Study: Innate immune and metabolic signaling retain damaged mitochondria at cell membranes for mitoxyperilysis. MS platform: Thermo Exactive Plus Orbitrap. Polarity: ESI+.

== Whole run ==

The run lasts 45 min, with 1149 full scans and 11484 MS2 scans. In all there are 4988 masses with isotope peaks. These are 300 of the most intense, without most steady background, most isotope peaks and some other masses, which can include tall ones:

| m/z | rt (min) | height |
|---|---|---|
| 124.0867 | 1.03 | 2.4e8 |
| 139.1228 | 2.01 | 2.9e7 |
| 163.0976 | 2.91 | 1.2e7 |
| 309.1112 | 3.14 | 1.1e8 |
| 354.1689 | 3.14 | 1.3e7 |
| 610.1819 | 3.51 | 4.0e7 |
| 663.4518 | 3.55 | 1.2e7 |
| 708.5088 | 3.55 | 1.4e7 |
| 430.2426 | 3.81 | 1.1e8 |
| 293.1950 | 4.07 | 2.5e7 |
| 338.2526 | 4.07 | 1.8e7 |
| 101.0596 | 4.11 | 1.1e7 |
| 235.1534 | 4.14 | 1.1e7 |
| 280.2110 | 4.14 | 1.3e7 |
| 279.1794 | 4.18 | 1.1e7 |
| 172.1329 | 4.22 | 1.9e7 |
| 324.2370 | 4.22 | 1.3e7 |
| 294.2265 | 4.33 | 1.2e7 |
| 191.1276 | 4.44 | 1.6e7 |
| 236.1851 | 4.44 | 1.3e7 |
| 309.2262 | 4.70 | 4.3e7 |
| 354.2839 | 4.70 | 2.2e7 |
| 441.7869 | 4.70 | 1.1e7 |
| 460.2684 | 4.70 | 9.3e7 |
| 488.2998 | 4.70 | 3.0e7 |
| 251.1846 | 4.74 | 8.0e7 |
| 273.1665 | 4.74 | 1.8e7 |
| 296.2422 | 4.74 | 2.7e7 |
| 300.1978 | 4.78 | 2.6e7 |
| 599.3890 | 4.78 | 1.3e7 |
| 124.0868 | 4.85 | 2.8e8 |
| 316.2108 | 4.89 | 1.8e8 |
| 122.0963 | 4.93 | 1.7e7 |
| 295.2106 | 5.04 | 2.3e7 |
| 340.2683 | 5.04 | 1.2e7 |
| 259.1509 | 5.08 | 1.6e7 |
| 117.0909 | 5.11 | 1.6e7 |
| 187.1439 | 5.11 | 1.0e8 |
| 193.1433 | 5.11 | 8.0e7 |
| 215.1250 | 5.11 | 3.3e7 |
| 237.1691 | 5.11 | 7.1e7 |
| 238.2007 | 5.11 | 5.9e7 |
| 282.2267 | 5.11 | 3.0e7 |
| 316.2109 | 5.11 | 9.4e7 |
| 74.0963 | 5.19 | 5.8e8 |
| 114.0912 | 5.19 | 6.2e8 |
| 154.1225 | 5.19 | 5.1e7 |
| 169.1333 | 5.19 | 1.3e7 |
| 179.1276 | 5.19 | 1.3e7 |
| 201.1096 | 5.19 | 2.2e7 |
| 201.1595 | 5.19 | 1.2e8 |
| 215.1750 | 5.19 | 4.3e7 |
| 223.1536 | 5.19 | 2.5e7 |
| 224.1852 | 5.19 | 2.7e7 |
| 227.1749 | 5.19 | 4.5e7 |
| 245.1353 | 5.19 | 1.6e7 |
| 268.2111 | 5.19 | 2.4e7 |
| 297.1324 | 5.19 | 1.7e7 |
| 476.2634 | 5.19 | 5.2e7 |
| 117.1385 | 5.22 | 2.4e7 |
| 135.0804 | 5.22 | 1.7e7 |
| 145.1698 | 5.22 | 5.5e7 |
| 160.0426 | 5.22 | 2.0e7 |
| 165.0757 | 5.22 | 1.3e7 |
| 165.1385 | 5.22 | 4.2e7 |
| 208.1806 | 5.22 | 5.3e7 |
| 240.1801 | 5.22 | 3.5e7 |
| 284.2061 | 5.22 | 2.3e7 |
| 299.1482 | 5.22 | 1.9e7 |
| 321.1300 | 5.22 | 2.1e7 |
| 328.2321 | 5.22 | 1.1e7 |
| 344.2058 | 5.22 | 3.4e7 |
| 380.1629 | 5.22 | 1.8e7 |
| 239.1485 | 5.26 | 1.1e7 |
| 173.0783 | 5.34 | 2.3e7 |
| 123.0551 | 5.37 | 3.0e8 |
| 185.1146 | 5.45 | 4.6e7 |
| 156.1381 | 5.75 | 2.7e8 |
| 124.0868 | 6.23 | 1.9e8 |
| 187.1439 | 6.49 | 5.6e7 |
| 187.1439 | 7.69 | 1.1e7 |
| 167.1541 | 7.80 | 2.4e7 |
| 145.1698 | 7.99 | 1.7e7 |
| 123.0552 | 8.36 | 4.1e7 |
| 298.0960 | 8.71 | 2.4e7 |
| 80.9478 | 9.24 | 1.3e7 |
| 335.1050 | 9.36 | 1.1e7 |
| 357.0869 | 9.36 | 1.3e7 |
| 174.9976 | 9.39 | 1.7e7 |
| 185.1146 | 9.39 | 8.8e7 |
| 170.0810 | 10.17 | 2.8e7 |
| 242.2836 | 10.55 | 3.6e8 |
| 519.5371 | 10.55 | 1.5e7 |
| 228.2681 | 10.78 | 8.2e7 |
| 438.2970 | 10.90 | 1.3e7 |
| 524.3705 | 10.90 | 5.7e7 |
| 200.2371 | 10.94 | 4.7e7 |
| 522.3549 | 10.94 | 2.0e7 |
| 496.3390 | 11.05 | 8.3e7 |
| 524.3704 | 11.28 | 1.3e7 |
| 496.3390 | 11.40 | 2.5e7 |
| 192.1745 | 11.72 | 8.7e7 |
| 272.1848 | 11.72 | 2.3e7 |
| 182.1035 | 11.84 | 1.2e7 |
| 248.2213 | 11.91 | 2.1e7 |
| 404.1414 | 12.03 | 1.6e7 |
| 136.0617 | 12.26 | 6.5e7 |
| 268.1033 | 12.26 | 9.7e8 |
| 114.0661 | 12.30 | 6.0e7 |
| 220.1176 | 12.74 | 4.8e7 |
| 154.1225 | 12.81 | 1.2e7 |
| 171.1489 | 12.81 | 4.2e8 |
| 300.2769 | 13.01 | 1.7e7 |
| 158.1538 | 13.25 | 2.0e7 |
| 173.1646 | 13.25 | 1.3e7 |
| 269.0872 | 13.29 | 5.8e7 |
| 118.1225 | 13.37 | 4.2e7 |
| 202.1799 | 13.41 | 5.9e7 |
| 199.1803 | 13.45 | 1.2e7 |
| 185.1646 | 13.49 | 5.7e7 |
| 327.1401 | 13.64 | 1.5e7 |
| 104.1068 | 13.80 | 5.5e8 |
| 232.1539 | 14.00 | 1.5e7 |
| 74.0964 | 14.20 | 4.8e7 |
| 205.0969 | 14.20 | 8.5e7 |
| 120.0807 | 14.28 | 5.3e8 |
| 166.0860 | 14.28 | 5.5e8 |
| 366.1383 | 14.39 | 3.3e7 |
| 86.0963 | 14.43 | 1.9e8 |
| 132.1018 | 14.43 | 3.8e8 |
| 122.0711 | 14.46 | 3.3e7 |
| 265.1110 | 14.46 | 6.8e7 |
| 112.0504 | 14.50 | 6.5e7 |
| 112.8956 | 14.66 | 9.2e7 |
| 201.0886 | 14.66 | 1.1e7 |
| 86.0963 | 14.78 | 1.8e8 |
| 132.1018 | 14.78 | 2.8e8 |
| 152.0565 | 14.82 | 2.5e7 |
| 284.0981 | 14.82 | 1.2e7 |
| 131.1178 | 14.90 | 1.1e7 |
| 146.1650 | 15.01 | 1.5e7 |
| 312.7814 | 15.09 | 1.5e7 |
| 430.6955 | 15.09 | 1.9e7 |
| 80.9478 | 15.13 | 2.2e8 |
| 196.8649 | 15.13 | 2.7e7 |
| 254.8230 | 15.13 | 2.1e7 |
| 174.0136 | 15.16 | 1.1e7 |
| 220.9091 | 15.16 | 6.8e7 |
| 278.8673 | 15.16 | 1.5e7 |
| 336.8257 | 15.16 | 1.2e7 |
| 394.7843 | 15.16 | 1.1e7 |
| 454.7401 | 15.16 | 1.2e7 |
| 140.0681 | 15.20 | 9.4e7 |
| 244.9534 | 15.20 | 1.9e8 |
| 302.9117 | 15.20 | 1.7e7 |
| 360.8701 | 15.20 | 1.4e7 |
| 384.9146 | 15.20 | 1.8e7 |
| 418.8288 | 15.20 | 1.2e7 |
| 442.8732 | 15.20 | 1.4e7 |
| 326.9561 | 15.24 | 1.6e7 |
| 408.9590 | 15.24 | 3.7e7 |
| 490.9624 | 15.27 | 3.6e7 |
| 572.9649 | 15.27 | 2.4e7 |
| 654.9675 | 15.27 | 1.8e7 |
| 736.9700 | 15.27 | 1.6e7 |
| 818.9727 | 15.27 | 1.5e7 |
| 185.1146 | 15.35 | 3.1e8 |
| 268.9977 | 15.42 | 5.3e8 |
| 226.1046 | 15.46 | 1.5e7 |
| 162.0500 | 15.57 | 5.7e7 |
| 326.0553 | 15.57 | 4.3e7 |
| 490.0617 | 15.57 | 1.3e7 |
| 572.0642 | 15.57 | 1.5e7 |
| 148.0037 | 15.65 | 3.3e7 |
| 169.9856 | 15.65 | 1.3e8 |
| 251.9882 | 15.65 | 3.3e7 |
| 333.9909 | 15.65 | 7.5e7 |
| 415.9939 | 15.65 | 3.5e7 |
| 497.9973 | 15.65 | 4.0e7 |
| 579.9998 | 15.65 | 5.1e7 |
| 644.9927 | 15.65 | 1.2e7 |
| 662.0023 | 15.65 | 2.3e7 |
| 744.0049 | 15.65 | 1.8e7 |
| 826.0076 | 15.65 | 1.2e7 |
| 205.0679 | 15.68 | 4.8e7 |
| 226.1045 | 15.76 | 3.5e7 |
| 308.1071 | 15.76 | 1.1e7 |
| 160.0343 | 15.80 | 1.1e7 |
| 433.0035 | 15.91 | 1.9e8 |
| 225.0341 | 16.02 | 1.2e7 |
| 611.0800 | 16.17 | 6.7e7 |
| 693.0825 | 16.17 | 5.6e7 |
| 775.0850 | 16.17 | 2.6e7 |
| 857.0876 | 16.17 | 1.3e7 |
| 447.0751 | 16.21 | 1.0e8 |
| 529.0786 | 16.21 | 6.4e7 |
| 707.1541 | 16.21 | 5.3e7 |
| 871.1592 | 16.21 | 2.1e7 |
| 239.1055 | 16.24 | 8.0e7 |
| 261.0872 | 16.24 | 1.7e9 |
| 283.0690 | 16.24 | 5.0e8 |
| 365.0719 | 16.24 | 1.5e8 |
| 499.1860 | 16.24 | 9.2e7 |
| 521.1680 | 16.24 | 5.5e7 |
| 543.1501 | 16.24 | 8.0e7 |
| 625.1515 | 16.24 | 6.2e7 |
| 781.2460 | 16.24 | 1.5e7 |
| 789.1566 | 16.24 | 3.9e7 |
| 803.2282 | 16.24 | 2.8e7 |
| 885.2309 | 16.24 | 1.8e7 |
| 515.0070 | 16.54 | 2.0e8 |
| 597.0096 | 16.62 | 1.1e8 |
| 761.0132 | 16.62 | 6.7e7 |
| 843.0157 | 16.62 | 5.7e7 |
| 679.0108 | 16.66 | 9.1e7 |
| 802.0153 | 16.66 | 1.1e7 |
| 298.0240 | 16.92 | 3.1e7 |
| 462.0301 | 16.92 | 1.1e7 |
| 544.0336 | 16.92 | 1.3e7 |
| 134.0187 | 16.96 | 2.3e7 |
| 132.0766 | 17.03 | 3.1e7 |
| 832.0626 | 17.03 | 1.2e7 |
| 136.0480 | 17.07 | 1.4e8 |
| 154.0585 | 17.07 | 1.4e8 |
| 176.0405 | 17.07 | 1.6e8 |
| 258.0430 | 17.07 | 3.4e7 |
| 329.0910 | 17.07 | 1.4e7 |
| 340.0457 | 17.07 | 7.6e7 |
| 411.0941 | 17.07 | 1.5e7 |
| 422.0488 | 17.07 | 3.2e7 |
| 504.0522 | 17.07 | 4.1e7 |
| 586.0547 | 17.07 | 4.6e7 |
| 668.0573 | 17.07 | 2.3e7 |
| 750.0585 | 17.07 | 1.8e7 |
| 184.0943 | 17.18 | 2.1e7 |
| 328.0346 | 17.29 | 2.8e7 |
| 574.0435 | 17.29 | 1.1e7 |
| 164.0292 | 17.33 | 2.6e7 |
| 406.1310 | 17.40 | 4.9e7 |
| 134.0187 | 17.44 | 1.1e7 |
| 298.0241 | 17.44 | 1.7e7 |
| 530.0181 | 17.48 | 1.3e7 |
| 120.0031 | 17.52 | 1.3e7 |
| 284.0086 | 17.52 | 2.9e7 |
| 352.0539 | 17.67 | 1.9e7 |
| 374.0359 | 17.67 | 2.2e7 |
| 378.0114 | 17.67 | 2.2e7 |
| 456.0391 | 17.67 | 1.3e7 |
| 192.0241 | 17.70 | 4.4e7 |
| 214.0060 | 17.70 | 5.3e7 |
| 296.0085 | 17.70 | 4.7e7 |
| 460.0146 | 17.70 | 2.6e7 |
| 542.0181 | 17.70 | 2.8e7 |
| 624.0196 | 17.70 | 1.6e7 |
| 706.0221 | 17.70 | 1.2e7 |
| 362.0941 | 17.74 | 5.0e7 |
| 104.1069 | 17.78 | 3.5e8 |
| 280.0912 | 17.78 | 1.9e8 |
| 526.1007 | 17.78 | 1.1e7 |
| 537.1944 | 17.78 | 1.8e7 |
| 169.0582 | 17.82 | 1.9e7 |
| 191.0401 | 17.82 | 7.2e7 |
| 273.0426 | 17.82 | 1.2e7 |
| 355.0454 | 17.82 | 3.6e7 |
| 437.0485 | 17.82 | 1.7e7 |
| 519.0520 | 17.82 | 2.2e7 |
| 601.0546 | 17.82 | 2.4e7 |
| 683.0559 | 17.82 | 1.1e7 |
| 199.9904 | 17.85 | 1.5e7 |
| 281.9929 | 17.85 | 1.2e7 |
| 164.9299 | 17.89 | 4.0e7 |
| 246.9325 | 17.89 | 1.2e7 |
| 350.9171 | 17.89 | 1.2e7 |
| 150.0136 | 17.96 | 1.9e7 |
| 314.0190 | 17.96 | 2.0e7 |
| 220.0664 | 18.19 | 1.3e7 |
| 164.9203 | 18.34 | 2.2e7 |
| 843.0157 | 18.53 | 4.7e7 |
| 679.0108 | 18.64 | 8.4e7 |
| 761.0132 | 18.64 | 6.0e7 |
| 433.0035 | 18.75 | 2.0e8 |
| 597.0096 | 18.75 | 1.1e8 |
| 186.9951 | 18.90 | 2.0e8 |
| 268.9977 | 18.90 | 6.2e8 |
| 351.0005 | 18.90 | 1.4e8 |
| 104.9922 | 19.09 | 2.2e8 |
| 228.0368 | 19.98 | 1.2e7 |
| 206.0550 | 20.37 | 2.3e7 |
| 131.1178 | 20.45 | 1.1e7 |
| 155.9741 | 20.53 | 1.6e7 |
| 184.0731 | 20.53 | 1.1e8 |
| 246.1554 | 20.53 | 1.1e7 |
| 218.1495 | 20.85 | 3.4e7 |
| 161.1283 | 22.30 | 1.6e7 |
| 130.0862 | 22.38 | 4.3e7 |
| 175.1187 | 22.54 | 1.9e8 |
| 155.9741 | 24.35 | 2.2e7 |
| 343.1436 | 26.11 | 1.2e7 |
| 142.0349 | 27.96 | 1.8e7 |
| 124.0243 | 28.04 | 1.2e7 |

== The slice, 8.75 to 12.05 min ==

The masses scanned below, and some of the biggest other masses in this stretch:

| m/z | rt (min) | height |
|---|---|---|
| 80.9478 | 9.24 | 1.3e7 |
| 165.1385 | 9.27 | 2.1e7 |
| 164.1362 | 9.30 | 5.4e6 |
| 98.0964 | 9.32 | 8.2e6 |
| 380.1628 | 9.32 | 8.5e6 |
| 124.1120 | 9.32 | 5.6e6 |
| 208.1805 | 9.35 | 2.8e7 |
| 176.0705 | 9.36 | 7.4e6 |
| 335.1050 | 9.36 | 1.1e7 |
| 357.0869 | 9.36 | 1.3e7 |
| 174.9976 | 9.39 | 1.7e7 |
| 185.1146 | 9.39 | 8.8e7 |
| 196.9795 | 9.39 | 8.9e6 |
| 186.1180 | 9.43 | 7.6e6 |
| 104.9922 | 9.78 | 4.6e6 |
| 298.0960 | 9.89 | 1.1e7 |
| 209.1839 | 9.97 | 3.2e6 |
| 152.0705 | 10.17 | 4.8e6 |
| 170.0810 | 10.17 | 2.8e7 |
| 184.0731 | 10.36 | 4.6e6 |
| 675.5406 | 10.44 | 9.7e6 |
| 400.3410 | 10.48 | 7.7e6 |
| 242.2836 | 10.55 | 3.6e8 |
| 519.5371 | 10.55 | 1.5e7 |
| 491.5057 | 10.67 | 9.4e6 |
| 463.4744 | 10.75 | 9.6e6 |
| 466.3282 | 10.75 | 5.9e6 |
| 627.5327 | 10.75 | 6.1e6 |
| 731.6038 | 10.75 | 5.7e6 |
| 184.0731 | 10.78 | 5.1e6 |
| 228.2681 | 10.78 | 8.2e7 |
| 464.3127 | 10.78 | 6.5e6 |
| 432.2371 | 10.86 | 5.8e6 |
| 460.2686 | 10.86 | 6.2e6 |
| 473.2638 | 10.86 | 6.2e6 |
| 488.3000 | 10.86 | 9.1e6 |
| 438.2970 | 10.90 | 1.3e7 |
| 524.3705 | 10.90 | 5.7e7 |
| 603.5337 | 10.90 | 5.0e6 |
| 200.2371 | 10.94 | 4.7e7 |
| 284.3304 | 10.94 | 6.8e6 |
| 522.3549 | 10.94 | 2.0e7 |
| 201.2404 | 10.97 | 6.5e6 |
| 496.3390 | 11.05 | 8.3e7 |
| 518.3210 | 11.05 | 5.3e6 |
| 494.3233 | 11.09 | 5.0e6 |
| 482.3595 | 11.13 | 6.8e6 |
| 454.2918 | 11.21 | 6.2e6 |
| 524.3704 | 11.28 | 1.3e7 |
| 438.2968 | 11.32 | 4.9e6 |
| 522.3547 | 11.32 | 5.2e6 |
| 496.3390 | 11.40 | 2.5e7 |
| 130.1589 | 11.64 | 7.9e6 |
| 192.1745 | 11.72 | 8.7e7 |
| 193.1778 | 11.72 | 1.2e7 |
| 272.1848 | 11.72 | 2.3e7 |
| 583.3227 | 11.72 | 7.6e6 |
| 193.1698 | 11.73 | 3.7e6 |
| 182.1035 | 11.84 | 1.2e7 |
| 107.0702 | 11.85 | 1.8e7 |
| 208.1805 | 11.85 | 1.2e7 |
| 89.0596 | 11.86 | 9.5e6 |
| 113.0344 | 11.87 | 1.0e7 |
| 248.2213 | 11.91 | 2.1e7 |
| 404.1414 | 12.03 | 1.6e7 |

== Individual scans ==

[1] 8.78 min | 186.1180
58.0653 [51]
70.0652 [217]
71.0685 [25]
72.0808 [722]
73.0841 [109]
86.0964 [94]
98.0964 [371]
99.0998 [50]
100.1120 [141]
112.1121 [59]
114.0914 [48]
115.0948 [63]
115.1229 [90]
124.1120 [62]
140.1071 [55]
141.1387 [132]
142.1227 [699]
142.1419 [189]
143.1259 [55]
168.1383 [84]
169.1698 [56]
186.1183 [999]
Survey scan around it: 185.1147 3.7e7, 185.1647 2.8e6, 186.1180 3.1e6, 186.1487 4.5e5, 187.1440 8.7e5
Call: Small ions: 141.1387 C8H17N2+, 124.1120 C8H14N+, 115.1229 C6H15N2+, 112.1121 C7H14N+.

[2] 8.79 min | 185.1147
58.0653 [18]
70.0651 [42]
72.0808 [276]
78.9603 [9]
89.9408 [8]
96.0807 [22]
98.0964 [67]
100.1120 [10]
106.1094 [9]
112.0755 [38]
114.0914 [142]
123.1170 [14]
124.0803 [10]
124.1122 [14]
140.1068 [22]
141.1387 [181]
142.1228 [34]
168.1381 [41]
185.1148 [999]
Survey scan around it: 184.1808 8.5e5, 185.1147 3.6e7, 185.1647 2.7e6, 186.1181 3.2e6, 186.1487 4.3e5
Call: Small ions: 140.1068 C8H14NO+, 114.0914 C6H12NO+, 112.0755 C6H10NO+.

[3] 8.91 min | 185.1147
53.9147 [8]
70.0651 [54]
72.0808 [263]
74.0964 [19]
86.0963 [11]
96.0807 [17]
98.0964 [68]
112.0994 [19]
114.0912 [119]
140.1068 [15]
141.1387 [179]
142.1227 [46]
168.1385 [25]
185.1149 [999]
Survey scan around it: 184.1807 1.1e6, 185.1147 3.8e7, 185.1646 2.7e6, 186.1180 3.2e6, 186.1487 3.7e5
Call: Small ions: 140.1068 C8H14NO+, 114.0912 C6H12NO+, 74.0964 C4H12N+.

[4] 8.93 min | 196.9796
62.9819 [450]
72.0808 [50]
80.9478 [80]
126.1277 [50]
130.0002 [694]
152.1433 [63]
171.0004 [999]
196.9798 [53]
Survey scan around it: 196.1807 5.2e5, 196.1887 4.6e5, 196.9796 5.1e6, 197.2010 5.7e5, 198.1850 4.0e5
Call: Unassigned.

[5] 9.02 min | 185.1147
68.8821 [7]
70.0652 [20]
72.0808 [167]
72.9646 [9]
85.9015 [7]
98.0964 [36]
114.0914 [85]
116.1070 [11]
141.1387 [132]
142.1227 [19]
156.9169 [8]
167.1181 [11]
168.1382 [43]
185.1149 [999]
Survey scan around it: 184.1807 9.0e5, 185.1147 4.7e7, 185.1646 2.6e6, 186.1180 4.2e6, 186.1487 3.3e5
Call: Small ions: 116.1070 C6H14NO+, 114.0914 C6H12NO+.

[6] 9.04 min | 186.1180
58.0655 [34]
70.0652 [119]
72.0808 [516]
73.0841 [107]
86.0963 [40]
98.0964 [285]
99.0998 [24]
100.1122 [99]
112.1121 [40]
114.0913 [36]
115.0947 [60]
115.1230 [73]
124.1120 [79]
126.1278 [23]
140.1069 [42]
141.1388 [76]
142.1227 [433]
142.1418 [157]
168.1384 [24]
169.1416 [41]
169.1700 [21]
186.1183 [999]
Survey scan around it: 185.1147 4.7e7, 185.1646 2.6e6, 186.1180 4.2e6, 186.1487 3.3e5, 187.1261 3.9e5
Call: Small ions: 141.1388 C8H17N2+, 124.1120 C8H14N+, 115.1230 C6H15N2+, 112.1121 C7H14N+.

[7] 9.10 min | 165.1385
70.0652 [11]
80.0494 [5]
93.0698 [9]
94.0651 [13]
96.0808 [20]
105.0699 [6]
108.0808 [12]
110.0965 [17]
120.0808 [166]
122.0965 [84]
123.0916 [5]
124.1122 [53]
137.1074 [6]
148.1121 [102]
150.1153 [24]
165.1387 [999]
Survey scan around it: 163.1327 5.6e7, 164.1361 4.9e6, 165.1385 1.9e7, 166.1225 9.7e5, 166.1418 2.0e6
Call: The ion is C10H17N2+. (p = 0.99).
Peaks: m/z 70.0652 C4H8N+ (C6H9N lost); m/z 93.0698 C7H9+ (C3H8N2 lost); m/z 94.0651 C6H8N+ (C4H9N lost); m/z 96.0808 C6H10N+ (C4H7N lost); m/z 108.0808 C7H10N+ (C3H7N lost); m/z 110.0965 C7H12N+ (C3H5N lost); m/z 120.0808 C8H10N+ (C2H7N lost); m/z 122.0965 C8H12N+ (C2H5N lost); m/z 124.1122 C8H14N+ (C2H3N lost); m/z 148.1121 C10H14N+ (NH3 lost); m/z 165.1387 C10H17N2+ (precursor)

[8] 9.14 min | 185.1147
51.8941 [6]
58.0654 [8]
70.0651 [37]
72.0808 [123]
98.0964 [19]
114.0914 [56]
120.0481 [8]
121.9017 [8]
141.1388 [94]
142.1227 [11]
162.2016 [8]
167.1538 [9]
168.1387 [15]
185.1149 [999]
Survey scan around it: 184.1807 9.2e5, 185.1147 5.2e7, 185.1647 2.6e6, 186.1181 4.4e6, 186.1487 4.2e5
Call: Small ions: 114.0914 C6H12NO+.

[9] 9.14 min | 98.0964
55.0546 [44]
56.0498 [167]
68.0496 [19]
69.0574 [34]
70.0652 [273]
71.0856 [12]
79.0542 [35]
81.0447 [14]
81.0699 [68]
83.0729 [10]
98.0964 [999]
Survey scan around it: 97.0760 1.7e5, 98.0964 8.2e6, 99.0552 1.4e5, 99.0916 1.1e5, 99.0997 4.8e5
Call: The ion is C6H12N+. (p = 0.99).
Peaks: m/z 55.0546 C4H7+ (C2H5N lost); m/z 56.0498 C3H6N+ (C3H6 lost); m/z 68.0496 C4H6N+ (C2H6 lost); m/z 70.0652 C4H8N+ (C2H4 lost); m/z 71.0856 C5H11+ (HCN lost); m/z 81.0699 C6H9+ (NH3 lost); m/z 98.0964 C6H12N+ (precursor)

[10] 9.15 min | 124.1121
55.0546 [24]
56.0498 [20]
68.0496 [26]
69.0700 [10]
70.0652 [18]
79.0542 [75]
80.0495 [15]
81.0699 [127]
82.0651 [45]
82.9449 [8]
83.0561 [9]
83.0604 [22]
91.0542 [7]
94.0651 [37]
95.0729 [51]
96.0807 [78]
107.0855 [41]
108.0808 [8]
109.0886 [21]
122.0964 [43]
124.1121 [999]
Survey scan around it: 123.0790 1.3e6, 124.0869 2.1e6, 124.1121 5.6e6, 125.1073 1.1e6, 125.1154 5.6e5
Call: The ion is C8H14N+. (p = 0.97).
Peaks: m/z 55.0546 C4H7+ (C4H7N lost); m/z 56.0498 C3H6N+ (C5H8 lost); m/z 68.0496 C4H6N+ (C4H8 lost); m/z 69.0700 C5H9+ (C3H5N lost); m/z 70.0652 C4H8N+ (C4H6 lost); m/z 79.0542 C6H7+ (C2H7N lost); m/z 80.0495 C5H6N+ (C3H8 lost); m/z 81.0699 C6H9+ (C2H5N lost); m/z 82.0651 C5H8N+ (C3H6 lost); m/z 94.0651 C6H8N+ (C2H6 lost); m/z 96.0807 C6H10N+ (C2H4 lost); m/z 107.0855 C8H11+ (NH3 lost); m/z 108.0808 C7H10N+ (CH4 lost); m/z 124.1121 C8H14N+ (precursor)

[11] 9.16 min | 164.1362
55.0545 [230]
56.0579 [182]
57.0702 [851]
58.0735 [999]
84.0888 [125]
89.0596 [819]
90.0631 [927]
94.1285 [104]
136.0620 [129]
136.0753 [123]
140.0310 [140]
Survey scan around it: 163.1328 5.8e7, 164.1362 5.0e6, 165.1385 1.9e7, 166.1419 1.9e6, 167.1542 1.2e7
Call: Not annotated.

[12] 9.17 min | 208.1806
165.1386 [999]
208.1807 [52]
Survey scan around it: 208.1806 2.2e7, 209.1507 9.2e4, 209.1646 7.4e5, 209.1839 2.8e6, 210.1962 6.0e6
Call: The ion is C12H22N3+. (p = 0.92).
Peaks: m/z 165.1386 C10H17N2+ (C2H5N lost); m/z 208.1807 C12H22N3+ (precursor)

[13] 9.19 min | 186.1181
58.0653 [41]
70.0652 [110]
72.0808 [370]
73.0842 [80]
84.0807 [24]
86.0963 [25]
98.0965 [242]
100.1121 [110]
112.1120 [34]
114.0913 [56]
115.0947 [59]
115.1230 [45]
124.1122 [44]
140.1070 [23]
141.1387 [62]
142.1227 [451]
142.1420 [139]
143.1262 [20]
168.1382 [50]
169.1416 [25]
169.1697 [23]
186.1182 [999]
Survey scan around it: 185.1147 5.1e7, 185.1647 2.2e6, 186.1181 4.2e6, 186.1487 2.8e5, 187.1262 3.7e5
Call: Small ions: 141.1387 C8H17N2+, 124.1122 C8H14N+, 115.1230 C6H15N2+, 112.1120 C7H14N+.

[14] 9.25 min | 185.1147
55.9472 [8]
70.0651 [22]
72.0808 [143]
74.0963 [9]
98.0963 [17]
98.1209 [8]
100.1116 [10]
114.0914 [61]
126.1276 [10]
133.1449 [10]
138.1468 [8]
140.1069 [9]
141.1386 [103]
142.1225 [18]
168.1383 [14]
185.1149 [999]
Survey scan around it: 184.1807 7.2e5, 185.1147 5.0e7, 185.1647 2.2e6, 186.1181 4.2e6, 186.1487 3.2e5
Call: Small ions: 140.1069 C8H14NO+, 133.1449 C5H17N4+, 114.0914 C6H12NO+, 74.0963 C4H12N+.

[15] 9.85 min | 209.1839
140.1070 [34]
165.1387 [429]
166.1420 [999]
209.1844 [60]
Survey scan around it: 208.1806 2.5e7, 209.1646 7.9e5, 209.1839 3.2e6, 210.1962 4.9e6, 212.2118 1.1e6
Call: The ion is C12H22N3+. The selected precursor is its M+1 isotope peak.

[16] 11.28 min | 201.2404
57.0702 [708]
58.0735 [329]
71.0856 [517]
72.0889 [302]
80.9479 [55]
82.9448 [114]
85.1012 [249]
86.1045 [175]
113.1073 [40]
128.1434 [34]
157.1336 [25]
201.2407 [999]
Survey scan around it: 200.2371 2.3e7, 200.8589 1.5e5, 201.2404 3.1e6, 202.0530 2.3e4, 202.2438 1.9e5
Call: The ion is C13H30N+. The selected precursor is its M+1 isotope peak. (p = 0.98)

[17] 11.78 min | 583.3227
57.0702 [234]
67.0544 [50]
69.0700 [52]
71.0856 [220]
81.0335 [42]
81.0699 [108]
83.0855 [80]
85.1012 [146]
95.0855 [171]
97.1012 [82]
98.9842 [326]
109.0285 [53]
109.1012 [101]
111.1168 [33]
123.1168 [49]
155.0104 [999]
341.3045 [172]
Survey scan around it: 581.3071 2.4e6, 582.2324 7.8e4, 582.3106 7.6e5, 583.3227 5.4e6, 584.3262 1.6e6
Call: Tentatively the lipid LPI 18:0 (C27H53O12P, [M+H-H2O]+). (p = 0.52).
Peaks: m/z 57.0702 C4H9+; m/z 67.0544 C5H7+; m/z 69.0700 C5H9+; m/z 71.0856 C5H11+; m/z 81.0335 C5H5O+; m/z 81.0699 C6H9+; m/z 83.0855 C6H11+; m/z 85.1012 C6H13+; m/z 95.0855 C7H11+; m/z 97.1012 C7H13+; m/z 98.9842 H4O4P+; m/z 109.0285 C6H5O2+; m/z 109.1012 C8H13+; m/z 123.1168 C9H15+; m/z 155.0104 C3H8O5P+; m/z 341.3045 C21H41O3+

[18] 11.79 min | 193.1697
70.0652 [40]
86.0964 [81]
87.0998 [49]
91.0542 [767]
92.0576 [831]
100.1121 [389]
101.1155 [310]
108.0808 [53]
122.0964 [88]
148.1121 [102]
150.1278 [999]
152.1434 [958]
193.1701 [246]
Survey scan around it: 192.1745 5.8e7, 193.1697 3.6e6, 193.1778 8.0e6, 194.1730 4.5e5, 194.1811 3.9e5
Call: Small ions: 152.1434 C10H18N+, 150.1278 C10H16N+, 148.1121 C10H14N+, 122.0964 C8H12N+, 108.0808 C7H10N+, 100.1121 C6H14N+, 91.0542 C7H7+, 86.0964 C5H12N+. The spectrum may be mixed.

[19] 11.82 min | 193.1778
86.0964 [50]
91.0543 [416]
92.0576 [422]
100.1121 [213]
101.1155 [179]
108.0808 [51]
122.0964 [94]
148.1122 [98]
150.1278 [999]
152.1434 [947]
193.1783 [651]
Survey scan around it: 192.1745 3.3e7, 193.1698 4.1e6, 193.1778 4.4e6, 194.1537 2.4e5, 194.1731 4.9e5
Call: Tentatively Benzyl-triethylammonium, CC[N+](CC)(CC)Cc1ccccc1 (C13H22N, [M]+). The selected precursor is its M+1 isotope peak. (p = 0.69)

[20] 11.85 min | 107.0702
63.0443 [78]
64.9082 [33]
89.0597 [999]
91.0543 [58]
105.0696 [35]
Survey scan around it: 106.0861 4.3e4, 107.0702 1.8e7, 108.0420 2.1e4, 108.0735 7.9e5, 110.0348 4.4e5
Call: Tentatively Diethylene glycol, OCCOCCO or a related isomer (C4H10O3, [M+H]+). (p = 0.52).
Peaks: m/z 63.0443 C2H7O2+ (C2H4O lost); m/z 89.0597 C4H9O2+ (H2O lost)
Ranked candidates for C4H10O3 [M+H]+: Diethylene glycol, OCCOCCO, p=0.47; none of these, p=0.53

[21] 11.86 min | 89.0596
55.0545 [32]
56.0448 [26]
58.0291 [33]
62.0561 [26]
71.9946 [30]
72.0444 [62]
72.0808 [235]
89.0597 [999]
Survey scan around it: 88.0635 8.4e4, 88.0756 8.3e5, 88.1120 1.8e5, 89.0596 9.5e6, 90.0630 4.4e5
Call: The ion is C4H9O2+. Another ion of the same compound would help confirm this.

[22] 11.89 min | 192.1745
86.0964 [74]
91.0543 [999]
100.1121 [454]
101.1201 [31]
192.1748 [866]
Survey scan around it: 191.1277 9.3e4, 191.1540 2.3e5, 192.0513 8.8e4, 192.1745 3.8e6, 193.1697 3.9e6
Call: Likely Benzyl-triethylammonium, CC[N+](CC)(CC)Cc1ccccc1 (C13H22N, [M]+). (p = 0.74).
Peaks: m/z 86.0964 C5H12N+; m/z 91.0543 C7H7+ benzyl/tropylium; m/z 100.1121 C6H14N+ (C7H8 lost); m/z 192.1748 C13H22N+ (precursor)
Ranked candidates for C13H22N [M]+: Benzyl-triethylammonium, CC[N+](CC)(CC)Cc1ccccc1, p=0.74; none of these, p=0.26

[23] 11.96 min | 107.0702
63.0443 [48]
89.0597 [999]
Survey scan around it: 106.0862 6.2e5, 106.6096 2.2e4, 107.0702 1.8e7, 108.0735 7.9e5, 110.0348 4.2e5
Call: Likely formula C4H10O3 ([M+H]+, ion C4H11O3+). (p = 0.77).
Peaks: m/z 63.0443 C2H7O2+ (C2H4O lost); m/z 89.0597 C4H9O2+ (H2O lost)
Ranked candidates for C4H10O3 [M+H]+: Diethylene glycol, OCCOCCO, p=0.37; 1,2,4-Butanetriol, OCCC(O)CO, p=0.24; 3-methoxypropane-1,2-diol, COCC(O)CO, p=0.10; none of these, p=0.29

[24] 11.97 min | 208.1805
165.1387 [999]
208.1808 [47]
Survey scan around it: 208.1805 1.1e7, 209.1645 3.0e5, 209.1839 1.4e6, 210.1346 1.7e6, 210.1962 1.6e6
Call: Tentative composition C12H22N3+. (p = 0.82).
Peaks: m/z 165.1387 C10H17N2+ (C2H5N lost); m/z 208.1808 C12H22N3+ (precursor)

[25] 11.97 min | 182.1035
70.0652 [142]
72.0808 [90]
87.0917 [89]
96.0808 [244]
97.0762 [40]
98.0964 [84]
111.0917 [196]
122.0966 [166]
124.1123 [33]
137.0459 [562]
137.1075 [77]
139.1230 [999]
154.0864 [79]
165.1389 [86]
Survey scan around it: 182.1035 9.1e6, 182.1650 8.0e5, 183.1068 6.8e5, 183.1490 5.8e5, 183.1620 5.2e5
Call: Neutral losses: C2H7N to 137.0459. Small ions: 154.0864 C8H12NO2+, 137.1075 C8H13N2+, 137.0459 C5H5N4O+, 122.0966 C8H12N+, 111.0917 C6H11N2+, 87.0917 C4H11N2+, 72.0808 C4H10N+.

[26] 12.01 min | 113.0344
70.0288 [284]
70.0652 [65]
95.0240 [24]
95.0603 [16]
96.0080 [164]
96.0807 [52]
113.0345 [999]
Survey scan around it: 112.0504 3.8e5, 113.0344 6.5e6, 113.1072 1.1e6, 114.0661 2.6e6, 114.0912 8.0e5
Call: Likely Uracil, O=c1cc[nH]c(=O)[nH]1 (C4H4N2O2, [M+H]+). (p = 0.78).
Peaks: m/z 70.0288 C3H4NO+ (HNCO lost); m/z 95.0240 C4H3N2O+ (H2O lost); m/z 96.0080 C4H2NO2+ (NH3 lost); m/z 113.0345 C4H5N2O2+ (precursor)
Ranked candidates for C4H4N2O2 [M+H]+: Uracil, O=c1cc[nH]c(=O)[nH]1, p=0.78; none of these, p=0.22

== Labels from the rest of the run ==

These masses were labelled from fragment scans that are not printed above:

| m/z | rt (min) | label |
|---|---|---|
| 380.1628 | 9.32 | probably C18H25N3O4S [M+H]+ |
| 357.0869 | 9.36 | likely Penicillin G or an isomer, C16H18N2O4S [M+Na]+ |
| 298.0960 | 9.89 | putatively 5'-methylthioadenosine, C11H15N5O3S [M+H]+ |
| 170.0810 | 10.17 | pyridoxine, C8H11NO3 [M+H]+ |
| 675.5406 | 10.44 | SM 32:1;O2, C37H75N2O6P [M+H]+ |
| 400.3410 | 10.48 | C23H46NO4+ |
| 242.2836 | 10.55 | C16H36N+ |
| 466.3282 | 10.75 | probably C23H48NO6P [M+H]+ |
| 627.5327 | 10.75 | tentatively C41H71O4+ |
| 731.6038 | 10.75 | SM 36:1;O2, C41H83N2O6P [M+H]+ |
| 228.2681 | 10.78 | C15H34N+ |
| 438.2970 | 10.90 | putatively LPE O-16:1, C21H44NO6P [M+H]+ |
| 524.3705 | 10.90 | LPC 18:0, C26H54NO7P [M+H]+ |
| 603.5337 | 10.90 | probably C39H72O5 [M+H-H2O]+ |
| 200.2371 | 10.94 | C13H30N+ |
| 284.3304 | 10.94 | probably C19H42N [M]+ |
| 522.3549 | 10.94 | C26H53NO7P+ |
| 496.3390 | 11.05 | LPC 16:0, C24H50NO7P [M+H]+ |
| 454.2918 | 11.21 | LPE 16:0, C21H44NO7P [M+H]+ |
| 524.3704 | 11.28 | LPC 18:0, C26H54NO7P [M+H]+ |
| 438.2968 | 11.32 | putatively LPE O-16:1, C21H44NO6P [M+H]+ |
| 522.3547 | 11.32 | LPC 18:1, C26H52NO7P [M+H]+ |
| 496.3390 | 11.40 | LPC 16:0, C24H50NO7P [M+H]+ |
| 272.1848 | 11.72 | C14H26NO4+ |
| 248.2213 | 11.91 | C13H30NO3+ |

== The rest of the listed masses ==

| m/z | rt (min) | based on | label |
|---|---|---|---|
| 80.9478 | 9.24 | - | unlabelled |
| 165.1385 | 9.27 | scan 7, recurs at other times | C10H17N2+ (perhaps background, or a peak's tail) |
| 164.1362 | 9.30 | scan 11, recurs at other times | unlabelled (perhaps background, or a peak's tail) |
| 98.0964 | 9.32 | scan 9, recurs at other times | C6H12N+ (perhaps background, or a peak's tail) |
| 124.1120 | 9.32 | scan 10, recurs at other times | C8H14N+ (perhaps background, or a peak's tail) |
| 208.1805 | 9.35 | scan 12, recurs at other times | C12H22N3+ (perhaps background, or a peak's tail) |
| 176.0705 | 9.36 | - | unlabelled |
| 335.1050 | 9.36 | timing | probably [M+H]+ of the molecule that gives 357.0869 (likely Penicillin G or an isomer) |
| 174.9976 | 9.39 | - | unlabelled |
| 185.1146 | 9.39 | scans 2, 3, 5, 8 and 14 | unlabelled |
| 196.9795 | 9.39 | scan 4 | unlabelled |
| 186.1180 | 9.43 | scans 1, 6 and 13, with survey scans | probably an isotope peak of 185.1146 |
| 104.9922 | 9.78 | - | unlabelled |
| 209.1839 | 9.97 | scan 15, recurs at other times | perhaps an isotope peak of C12H22N3+ (perhaps background, or a peak's tail) |
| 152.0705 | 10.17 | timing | probably [M+H-H2O]+ of the molecule that gives 170.0810 (pyridoxine) |
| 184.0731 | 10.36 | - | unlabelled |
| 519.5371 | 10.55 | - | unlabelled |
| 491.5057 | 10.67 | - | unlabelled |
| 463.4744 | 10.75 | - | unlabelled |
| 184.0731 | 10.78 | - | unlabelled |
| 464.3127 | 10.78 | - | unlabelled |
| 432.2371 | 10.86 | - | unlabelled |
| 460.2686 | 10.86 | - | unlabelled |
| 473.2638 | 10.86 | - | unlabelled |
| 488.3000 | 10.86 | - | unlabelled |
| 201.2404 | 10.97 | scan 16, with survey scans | probably an isotope peak of 200.2371 |
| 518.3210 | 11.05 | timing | probably [M+Na]+ of the molecule that gives 496.3390 (LPC 16:0) |
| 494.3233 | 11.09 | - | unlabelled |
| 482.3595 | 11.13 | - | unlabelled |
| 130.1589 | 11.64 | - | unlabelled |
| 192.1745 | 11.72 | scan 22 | likely Benzyl-triethylammonium, C13H22N [M]+, usually a lab contaminant |
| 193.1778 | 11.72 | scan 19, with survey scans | probably an isotope peak of 192.1745 |
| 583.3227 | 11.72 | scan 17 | tentatively LPI 18:0, C27H53O12P [M+H-H2O]+ |
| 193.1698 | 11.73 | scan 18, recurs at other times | unlabelled (perhaps background, or a peak's tail) |
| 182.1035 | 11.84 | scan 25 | unlabelled |
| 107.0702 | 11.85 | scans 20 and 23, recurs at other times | tentatively Diethylene glycol or an isomer, C4H10O3 [M+H]+, usually a lab contaminant (perhaps background, or a peak's tail) |
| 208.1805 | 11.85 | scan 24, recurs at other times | tentatively C12H22N3+ (perhaps background, or a peak's tail) |
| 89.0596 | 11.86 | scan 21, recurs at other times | probably C4H9O2+ (perhaps background, or a peak's tail) |
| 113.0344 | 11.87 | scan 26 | likely Uracil, C4H4N2O2 [M+H]+ |
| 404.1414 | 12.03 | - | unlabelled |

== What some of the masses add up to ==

- At 9.36 min, 2 masses probably come from one molecule, likely Penicillin G or an isomer (C16H18N2O4S): 357.0869 [M+Na]+ and 335.1050 [M+H]+.
- At 10.17 min, 2 masses probably come from one molecule, pyridoxine (C8H11NO3): 170.0810 [M+H]+ and 152.0705 [M+H-H2O]+.
- At 11.05 min, 2 masses probably come from one molecule, LPC 16:0 (C24H50NO7P): 496.3390 [M+H]+ and 518.3210 [M+Na]+.